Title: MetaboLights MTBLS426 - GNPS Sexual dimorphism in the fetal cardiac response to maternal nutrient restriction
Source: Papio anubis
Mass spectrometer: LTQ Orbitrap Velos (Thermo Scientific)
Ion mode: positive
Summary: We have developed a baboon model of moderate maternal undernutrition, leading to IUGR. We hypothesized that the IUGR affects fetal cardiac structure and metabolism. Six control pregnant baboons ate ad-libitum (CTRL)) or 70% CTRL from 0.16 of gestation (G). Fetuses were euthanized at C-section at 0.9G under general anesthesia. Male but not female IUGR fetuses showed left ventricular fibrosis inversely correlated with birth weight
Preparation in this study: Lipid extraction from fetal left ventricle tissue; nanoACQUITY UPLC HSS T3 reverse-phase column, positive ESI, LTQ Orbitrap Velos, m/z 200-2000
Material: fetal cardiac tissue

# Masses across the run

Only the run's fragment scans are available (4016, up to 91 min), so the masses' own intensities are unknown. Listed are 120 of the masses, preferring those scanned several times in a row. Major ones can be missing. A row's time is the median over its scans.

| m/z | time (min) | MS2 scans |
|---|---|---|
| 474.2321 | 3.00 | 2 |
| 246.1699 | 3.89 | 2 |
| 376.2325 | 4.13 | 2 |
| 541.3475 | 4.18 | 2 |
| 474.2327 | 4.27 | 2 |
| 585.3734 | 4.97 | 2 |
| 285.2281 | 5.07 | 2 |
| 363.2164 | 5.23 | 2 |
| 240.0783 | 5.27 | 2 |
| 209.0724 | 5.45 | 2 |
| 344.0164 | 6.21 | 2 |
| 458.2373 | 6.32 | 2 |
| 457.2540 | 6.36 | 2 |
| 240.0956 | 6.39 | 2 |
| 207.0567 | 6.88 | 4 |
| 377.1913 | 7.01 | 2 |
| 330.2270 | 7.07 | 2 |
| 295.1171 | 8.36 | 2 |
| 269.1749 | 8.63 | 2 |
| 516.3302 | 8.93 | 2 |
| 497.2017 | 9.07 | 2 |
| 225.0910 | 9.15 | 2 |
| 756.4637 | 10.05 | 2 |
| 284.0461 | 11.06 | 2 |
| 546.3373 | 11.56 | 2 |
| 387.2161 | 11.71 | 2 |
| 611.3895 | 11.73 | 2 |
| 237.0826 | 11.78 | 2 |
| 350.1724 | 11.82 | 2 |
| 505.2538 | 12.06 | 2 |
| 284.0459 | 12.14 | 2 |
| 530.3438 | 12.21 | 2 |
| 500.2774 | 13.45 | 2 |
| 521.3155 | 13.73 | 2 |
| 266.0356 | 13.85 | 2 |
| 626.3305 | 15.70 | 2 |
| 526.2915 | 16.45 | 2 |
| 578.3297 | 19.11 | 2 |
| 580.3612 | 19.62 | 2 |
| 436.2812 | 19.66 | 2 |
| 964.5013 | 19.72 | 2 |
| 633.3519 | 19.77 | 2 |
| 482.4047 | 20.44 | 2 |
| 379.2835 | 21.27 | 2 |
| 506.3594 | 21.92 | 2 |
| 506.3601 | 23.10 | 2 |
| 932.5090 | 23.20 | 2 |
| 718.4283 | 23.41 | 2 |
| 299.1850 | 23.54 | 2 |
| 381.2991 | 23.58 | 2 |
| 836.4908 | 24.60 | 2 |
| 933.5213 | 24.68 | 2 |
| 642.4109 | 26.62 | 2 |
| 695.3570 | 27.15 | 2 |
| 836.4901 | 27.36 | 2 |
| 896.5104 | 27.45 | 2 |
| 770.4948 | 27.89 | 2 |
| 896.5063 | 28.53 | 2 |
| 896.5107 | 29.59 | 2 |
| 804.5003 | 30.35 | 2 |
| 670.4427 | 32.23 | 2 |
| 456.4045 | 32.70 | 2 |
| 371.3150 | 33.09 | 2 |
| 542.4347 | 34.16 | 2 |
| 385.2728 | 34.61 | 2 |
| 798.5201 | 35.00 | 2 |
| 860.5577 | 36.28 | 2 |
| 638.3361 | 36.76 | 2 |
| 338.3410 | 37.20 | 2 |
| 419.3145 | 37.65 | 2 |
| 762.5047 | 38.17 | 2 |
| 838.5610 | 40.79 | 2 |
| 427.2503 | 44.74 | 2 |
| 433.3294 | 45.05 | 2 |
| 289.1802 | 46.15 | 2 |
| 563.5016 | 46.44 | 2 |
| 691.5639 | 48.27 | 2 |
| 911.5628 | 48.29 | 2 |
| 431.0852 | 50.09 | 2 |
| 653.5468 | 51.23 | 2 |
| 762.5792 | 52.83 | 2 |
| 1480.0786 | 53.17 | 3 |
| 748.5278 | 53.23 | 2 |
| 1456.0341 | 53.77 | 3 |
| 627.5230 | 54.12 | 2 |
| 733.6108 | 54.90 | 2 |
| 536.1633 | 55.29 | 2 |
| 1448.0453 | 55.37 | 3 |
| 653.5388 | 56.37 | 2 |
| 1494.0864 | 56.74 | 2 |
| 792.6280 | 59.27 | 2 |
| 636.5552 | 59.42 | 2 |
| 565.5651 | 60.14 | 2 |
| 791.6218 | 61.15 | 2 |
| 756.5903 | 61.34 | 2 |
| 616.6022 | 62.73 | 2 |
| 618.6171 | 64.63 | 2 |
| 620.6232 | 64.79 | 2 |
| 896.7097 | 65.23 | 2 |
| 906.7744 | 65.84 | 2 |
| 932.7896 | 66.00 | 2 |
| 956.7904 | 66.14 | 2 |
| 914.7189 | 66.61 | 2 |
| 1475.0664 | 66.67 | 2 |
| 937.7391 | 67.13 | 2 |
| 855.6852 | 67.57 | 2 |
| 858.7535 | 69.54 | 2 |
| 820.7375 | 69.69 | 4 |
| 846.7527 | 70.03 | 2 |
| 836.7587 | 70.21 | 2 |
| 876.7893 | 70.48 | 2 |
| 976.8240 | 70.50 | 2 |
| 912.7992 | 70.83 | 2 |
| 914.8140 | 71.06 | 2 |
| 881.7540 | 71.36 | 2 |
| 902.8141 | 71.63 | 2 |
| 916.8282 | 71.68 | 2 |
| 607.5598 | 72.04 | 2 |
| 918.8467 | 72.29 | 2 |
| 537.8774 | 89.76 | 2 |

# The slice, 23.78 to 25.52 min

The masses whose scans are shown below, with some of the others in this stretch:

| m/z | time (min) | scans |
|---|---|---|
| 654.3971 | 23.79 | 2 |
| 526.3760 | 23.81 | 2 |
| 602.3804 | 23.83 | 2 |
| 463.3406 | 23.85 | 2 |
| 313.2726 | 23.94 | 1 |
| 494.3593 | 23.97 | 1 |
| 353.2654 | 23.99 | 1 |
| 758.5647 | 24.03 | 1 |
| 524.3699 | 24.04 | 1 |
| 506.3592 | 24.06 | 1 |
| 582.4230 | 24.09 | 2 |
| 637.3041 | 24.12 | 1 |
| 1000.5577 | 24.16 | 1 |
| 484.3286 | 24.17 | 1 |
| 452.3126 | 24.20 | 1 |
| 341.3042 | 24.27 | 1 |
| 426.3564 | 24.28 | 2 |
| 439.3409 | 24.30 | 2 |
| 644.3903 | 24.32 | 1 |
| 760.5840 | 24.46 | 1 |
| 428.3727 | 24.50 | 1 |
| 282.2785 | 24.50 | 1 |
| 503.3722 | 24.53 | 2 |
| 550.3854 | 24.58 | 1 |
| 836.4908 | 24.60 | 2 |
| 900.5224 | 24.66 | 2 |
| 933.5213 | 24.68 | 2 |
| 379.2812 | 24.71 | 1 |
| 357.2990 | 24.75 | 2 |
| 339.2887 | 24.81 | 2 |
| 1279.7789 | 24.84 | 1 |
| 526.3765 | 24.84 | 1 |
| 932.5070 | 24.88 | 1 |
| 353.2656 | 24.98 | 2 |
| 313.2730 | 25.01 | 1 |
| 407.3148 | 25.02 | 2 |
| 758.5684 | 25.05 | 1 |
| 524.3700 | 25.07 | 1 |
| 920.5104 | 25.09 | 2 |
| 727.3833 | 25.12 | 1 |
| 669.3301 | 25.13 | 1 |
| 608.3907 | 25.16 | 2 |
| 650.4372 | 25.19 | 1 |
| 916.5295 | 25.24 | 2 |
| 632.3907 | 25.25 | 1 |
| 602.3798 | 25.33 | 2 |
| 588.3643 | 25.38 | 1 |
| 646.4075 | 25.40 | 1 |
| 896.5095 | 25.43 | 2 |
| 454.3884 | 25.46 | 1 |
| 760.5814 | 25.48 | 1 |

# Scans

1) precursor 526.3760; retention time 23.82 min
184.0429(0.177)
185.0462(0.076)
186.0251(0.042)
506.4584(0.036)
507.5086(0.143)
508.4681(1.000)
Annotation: Best ion formula, uncertain: C26H55NO7P+. The selected precursor is its M+2 isotope peak.

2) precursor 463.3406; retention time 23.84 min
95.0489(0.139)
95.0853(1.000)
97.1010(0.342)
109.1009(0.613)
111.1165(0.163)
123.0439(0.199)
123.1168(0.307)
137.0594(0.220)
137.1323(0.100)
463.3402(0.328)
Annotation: Best ion formula, uncertain: C28H47O5+.
Fragment ions: 95.0489 C6H7O+; 95.0853 C7H11+; 97.1010 C7H13+; 109.1009 C8H13+; 111.1165 C8H15+; 123.0439 C7H7O2+; 123.1168 C9H15+; 137.0594 C8H9O2+; 137.1323 C10H17+; 463.3402 precursor

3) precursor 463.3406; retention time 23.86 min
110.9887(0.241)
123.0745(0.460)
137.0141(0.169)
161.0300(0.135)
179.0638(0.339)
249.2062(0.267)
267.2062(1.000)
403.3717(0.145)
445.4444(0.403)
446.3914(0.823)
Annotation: Best ion formula, uncertain: C28H47O5+. Much of the strong signal is not assigned to this ion.

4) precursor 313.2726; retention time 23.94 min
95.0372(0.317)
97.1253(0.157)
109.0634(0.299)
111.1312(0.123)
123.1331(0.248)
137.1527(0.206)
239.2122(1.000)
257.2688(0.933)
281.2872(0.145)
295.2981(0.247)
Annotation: Best ion formula, uncertain: C19H37O3+. This scan alone may not settle the call. Much of the strong signal is not assigned to this ion.

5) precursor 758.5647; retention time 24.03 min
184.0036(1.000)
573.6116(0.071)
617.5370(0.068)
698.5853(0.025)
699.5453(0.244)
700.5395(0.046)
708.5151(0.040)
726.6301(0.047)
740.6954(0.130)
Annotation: Best ion formula, uncertain: C42H81NO8P+. This scan alone may not settle the call.

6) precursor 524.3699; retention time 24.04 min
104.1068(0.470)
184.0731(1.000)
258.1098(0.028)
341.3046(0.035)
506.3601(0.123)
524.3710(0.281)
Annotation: lysophosphatidylcholine; LPC 18:0; C26H54NO7P; [M+H]+.
Fragment ions: 104.1068 C5H14NO+; 184.0731 C5H15NO4P+; 506.3601 C26H53NO6P+ (H2O lost); 524.3710 precursor

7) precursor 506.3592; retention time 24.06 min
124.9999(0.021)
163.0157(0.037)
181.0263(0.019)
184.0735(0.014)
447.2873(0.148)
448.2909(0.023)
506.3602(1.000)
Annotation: Lipid LPC O-18:2 (C26H52NO6P, [M+H]+), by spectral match. The chain is known only by its carbons and double bonds. Class: ether lysophosphatidylcholine.
Fragment ions: 124.9999 C2H6O4P+; 163.0157 C5H8O4P+; 181.0263 C5H10O5P+; 184.0735 C5H15NO4P+; 447.2873 C23H44O6P+ (C3H9N lost); 506.3602 precursor

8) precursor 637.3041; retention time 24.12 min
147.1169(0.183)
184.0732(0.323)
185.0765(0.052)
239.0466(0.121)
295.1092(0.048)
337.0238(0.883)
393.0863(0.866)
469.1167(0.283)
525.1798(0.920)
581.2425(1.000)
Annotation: Mass differences fit C4H8 to 581.2425. Fragments with one fitting formula: 147.1169 C11H15+.

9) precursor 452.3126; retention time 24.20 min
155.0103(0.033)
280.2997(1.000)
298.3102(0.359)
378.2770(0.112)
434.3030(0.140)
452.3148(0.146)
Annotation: Tentatively the lipid LPE O-17:1 (C22H46NO6P, [M+H]+). This scan alone may not settle the call.
Fragment ions: 280.2997 C19H38N+; 298.3102 C19H40NO+; 378.2770 C19H41NO4P+ (C3H6O2 lost); 434.3030 C22H45NO5P+ (H2O lost); 452.3148 precursor

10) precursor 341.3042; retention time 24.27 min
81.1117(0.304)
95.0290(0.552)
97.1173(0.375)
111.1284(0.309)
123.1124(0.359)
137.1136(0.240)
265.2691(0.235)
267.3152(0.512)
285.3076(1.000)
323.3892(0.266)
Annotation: Best ion formula, uncertain: C21H41O3+. May be an in-source fragment. Much of the strong signal is not assigned to this ion.

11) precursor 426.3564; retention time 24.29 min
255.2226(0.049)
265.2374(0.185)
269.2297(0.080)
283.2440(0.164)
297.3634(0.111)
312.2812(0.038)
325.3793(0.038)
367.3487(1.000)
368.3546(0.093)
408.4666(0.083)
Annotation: Ion formula C25H48NO4+; adduct and structure open. This scan alone may not settle the call. Much of the strong signal is not assigned to this ion.

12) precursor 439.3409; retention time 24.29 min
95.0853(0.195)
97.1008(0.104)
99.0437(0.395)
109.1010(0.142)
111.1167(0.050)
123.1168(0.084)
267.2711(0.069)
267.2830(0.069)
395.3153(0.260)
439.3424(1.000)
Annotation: Formula candidates: C26H47O5+ 0.73. If right, neutral C26H46O5, [M+H]+. Assuming C26H47O5+: peaks explained: 395.3153 C24H43O4+, 123.1168 C9H15+, 111.1167 C8H15+, 109.1010 C8H13+, 99.0437 C5H7O2+, 97.1008 C7H13+, 95.0853 C7H11+.

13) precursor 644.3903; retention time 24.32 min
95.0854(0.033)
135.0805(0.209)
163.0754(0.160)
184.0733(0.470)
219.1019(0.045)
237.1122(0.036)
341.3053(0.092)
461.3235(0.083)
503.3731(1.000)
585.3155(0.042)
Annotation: Mass differences fit C2H8NO4P to 503.3731. Formula candidates: C33H59NO9P+ 0.22.

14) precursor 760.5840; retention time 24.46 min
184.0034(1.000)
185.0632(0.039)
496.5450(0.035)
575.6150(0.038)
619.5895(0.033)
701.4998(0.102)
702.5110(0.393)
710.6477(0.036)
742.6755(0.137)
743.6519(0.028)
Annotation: Best ion formula, uncertain: C42H83NO8P+.

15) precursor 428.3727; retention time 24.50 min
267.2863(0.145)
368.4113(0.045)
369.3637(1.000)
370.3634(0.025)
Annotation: Best ion formula, uncertain: C25H50NO4+.

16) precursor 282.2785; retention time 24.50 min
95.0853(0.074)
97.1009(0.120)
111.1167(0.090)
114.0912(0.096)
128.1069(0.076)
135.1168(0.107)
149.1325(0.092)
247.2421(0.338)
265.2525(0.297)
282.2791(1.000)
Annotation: Tentatively the lipid FA 18:1 amide (C18H35NO, [M+H]+).
Fragment ions: 95.0853 C7H11+; 97.1009 C7H13+; 111.1167 C8H15+; 114.0912 C6H12NO+; 128.1069 C7H14NO+; 135.1168 C10H15+; 149.1325 C11H17+; 247.2421 C18H31+ (H2O + NH3 lost); 265.2525 C18H33O+ (NH3 lost); 282.2791 precursor

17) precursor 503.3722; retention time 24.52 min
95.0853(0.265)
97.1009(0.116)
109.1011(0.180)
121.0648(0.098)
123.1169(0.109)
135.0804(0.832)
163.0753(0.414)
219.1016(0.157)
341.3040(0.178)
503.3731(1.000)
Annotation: Formula candidates: C31H51O5+ 0.79. Assuming C31H51O5+: peaks explained: 341.3040 C21H41O3+, 219.1016 C13H15O3+, 163.0753 C10H11O2+, 135.0804 C9H11O+, 123.1169 C9H15+, 121.0648 C8H9O+, 109.1011 C8H13+, 97.1009 C7H13+, 95.0853 C7H11+.

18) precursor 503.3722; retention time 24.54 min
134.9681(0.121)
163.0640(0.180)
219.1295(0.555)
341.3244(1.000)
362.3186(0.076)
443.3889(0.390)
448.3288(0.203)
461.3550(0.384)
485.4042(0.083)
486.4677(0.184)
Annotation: Best ion formula, uncertain: C31H51O5+. Much of the strong signal is not assigned to this ion.

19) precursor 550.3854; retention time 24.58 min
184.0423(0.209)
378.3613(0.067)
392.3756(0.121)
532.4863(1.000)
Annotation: Ion formula C28H57NO7P+; adduct and structure open. This scan alone may not settle the call. Much of the strong signal is not assigned to this ion.

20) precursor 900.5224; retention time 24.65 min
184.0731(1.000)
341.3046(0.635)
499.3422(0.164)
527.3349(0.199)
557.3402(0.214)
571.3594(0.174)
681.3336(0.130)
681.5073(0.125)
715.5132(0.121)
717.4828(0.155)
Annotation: No confident match or formula.

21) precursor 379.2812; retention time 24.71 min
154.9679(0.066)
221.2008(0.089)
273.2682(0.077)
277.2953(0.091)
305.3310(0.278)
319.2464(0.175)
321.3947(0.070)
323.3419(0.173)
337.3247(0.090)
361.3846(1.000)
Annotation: Ion formula C21H40NaO4+; adduct and structure open. Another ion of the same compound would help confirm this. Much of the strong signal is not assigned to this ion.

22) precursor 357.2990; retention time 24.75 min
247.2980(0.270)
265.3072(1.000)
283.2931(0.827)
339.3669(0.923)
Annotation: Ion formula C21H41O4+; adduct and structure open. This scan alone may not settle the call. Much of the strong signal is not assigned to this ion.

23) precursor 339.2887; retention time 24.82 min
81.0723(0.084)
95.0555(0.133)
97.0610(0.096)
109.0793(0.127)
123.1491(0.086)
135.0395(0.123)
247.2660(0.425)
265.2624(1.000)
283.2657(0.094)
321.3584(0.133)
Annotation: Ion formula C21H39O3+; adduct and structure open. This scan alone may not settle the call. Much of the strong signal is not assigned to this ion.

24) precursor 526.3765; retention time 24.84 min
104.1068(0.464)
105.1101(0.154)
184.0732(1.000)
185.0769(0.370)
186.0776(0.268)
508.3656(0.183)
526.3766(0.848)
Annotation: Ion formula C26H55NO7P+; adduct and structure open. Likely class: Glycerophospholipids. The selected precursor is its M+2 isotope peak.

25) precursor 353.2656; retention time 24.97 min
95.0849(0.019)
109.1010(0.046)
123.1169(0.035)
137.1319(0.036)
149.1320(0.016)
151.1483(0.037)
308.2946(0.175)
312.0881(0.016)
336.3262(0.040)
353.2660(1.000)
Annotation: Fragments with one fitting formula: 151.1483 C11H19+, 149.1320 C11H17+, 137.1319 C10H17+, 123.1169 C9H15+, 109.1010 C8H13+, 95.0849 C7H11+.

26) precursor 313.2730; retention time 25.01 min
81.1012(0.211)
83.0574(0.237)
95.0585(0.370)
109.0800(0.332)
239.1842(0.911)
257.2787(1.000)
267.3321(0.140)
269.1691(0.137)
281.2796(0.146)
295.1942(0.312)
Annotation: Ion formula C19H37O3+; adduct and structure open. This scan alone may not settle the call. Much of the strong signal is not assigned to this ion.

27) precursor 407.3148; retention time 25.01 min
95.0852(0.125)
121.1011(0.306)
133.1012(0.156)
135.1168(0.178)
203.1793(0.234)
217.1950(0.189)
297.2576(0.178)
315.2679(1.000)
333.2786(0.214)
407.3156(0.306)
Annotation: Ion C25H43O4+, likely [M+H]+ of C25H42O4; structure open.
Fragment ions: 95.0852 C7H11+; 121.1011 C9H13+; 133.1012 C10H13+; 135.1168 C10H15+; 203.1793 C15H23+; 217.1950 C16H25+; 297.2576 C22H33+; 315.2679 C22H35O+ (C3H8O3 lost); 333.2786 C22H37O2+ (C3H6O2 lost); 407.3156 precursor

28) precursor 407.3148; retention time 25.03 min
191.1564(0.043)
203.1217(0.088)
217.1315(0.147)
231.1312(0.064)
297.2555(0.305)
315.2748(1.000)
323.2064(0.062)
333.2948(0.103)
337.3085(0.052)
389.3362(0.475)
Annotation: Ion formula C25H43O4+; adduct and structure open. This scan alone may not settle the call. Much of the strong signal is not assigned to this ion.

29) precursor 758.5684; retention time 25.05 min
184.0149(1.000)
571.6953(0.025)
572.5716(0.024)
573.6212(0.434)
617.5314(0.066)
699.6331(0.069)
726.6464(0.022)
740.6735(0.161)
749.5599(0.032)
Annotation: Tentatively the lipid PC 34:2 (C42H80NO8P, [M+H]+).
Fragment ions: 184.0149 C7H7NO3P+

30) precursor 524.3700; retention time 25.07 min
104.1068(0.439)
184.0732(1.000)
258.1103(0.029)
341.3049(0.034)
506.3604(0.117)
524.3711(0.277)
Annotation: Fragments are those of a lysophosphatidylcholine. Mass fits LPC 18:0, C26H54NO7P, as [M+H]+. Branching and the place of the chain on the backbone are not determined.
Fragment ions: 104.1068 C5H14NO+; 184.0732 C5H15NO4P+; 506.3604 C26H53NO6P+ (H2O lost); 524.3711 precursor

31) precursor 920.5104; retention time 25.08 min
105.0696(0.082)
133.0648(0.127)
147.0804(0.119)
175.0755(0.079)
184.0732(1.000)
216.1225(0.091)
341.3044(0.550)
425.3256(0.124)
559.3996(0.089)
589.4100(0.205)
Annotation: Fragments with one fitting formula: 105.0696 C8H9+.

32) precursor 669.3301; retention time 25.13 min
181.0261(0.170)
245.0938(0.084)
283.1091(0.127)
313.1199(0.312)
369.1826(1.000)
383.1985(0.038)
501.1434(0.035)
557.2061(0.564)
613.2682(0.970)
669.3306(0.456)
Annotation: Mass differences fit C4H8 to 613.2682. Formula candidates: C41H46N2NaO5+ 0.12.

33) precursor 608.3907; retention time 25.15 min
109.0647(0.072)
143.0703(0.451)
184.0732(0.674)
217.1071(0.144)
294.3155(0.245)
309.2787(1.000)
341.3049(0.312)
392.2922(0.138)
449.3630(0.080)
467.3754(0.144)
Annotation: Best ion formula, uncertain: C30H59NO9P+. Likely class: Glycerophospholipids.
Fragment ions: 109.0647 C7H9O+; 143.0703 C7H11O3+; 184.0732 C5H15NO4P+; 217.1071 C10H17O5+; 294.3155 C20H40N+; 309.2787 C20H37O2+; 341.3049 C21H41O3+; 392.2922 C20H43NO4P+; 449.3630 C28H49O4+; 467.3754 C28H51O5+

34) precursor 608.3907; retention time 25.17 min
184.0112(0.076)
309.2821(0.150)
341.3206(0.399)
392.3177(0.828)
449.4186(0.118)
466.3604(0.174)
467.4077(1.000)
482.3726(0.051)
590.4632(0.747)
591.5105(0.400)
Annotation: Best ion formula, uncertain: C30H59NO9P+.
Fragment ions: 392.3177 C24H42NO3+; 467.4077 C29H55O4+

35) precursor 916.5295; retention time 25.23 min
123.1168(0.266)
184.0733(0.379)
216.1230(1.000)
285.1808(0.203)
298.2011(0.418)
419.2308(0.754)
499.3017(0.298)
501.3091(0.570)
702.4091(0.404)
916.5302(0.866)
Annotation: Fragments with one fitting formula: 123.1168 C9H15+.

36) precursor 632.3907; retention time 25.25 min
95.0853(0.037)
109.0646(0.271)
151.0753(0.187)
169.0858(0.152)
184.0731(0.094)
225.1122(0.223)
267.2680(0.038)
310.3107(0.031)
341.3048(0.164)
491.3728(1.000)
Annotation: Ion formula C32H59NO9P+; adduct and structure open. Likely class: Glycerophospholipids.
Fragment ions: 109.0646 C7H9O+; 151.0753 C9H11O2+; 169.0858 C9H13O3+; 184.0731 C5H15NO4P+; 225.1122 C12H17O4+; 341.3048 C21H41O3+; 491.3728 C30H51O5+

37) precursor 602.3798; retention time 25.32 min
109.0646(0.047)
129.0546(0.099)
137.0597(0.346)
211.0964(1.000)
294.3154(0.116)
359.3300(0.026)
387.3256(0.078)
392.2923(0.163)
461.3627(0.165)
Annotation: Likely the lipid PE 26:3 (C31H56NO8P, [M+H]+).
Fragment ions: 109.0646 C7H9O+; 129.0546 C6H9O3+; 137.0597 C8H9O2+; 211.0964 C11H15O4+; 294.3154 C20H40N+; 387.3256 C26H43O2+; 392.2923 C20H43NO4P+; 461.3627 C29H49O4+

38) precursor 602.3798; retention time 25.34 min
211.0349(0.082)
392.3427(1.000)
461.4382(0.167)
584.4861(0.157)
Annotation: Likely the lipid PE 26:3 (C31H56NO8P, [M+H]+). This scan alone may not settle the call.

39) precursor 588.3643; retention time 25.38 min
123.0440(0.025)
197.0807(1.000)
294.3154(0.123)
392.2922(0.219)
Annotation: Formula candidates: C30H55NO8P+ 0.45.

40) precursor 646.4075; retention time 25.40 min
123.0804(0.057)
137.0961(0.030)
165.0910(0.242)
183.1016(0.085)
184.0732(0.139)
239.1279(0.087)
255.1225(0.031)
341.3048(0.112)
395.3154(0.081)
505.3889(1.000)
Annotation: Best ion formula, uncertain: C33H61NO9P+.
Fragment ions: 123.0804 C8H11O+; 165.0910 C10H13O2+; 183.1016 C10H15O3+; 184.0732 C5H15NO4P+; 239.1279 C13H19O4+; 341.3048 C21H41O3+; 395.3154 C24H43O4+; 505.3889 C31H53O5+

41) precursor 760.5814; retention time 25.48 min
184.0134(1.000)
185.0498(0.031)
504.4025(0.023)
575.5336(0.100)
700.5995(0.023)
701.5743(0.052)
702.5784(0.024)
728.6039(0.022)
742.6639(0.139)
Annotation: Best ion formula, uncertain: C42H83NO8P+.

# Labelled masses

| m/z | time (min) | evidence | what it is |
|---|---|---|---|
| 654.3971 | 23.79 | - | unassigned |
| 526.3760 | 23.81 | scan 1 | perhaps an isotope peak of C26H55NO7P+ |
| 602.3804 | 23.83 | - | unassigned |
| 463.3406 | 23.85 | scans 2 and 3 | tentatively C28H47O5+ |
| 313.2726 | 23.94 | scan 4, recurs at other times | tentatively C19H37O3+ (the spectrum may be mixed) (perhaps background, or a peak's tail) |
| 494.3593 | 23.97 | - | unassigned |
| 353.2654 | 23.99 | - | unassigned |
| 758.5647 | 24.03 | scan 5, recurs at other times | tentatively C42H81NO8P+ (perhaps background, or a peak's tail) |
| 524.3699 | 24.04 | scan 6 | LPC 18:0, C26H54NO7P [M+H]+ |
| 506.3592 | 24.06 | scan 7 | putatively LPC O-18:2, C26H52NO6P [M+H]+ |
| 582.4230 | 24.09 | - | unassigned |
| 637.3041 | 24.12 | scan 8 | unassigned |
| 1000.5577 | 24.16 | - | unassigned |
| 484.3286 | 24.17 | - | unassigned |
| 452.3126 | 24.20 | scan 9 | tentatively LPE O-17:1, C22H46NO6P [M+H]+ |
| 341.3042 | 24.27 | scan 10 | tentatively C21H41O3+ (the spectrum may be mixed) |
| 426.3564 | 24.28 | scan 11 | probably C25H48NO4+ (the spectrum may be mixed) |
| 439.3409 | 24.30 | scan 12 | unassigned |
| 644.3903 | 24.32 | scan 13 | unassigned |
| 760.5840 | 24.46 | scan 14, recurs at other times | tentatively C42H83NO8P+ (perhaps background, or a peak's tail) |
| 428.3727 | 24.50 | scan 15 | tentatively C25H50NO4+ |
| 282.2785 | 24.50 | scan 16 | tentatively FA 18:1 amide, C18H35NO [M+H]+, usually a lab contaminant |
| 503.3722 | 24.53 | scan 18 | tentatively C31H51O5+ (the spectrum may be mixed) |
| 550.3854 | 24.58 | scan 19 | probably C28H57NO7P+ (the spectrum may be mixed) |
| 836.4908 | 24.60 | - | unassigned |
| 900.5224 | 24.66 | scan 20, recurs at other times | unassigned (perhaps background, or a peak's tail) |
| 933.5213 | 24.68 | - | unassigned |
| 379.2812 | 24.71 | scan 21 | probably C21H40NaO4+ (the spectrum may be mixed) |
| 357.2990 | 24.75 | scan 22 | probably C21H41O4+ (the spectrum may be mixed) |
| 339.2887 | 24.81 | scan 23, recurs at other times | probably C21H39O3+ (the spectrum may be mixed) (perhaps background, or a peak's tail) |
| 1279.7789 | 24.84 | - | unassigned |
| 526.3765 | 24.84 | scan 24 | perhaps an isotope peak of C26H55NO7P+ |
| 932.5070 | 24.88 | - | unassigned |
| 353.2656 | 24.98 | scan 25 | unassigned |
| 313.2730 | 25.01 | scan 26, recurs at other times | probably C19H37O3+ (the spectrum may be mixed) (perhaps background, or a peak's tail) |
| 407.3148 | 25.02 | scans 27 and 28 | probably C25H42O4 [M+H]+ |
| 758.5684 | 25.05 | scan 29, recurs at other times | tentatively PC 34:2, C42H80NO8P [M+H]+ (perhaps background, or a peak's tail) |
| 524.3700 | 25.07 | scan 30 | LPC 18:0, C26H54NO7P [M+H]+ |
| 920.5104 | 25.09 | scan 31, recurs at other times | unassigned (perhaps background, or a peak's tail) |
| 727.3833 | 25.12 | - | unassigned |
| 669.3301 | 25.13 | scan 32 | unassigned |
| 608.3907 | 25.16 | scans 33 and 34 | tentatively C30H59NO9P+ |
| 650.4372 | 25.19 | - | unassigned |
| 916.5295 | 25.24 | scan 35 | unassigned |
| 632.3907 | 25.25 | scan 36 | C32H59NO9P+ |
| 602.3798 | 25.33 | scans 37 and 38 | likely PE 26:3, C31H56NO8P [M+H]+ |
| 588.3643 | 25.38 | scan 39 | unassigned |
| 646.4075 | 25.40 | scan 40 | tentatively C33H61NO9P+ |
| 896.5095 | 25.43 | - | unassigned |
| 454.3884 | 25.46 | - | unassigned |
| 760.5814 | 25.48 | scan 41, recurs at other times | tentatively C42H83NO8P+ (perhaps background, or a peak's tail) |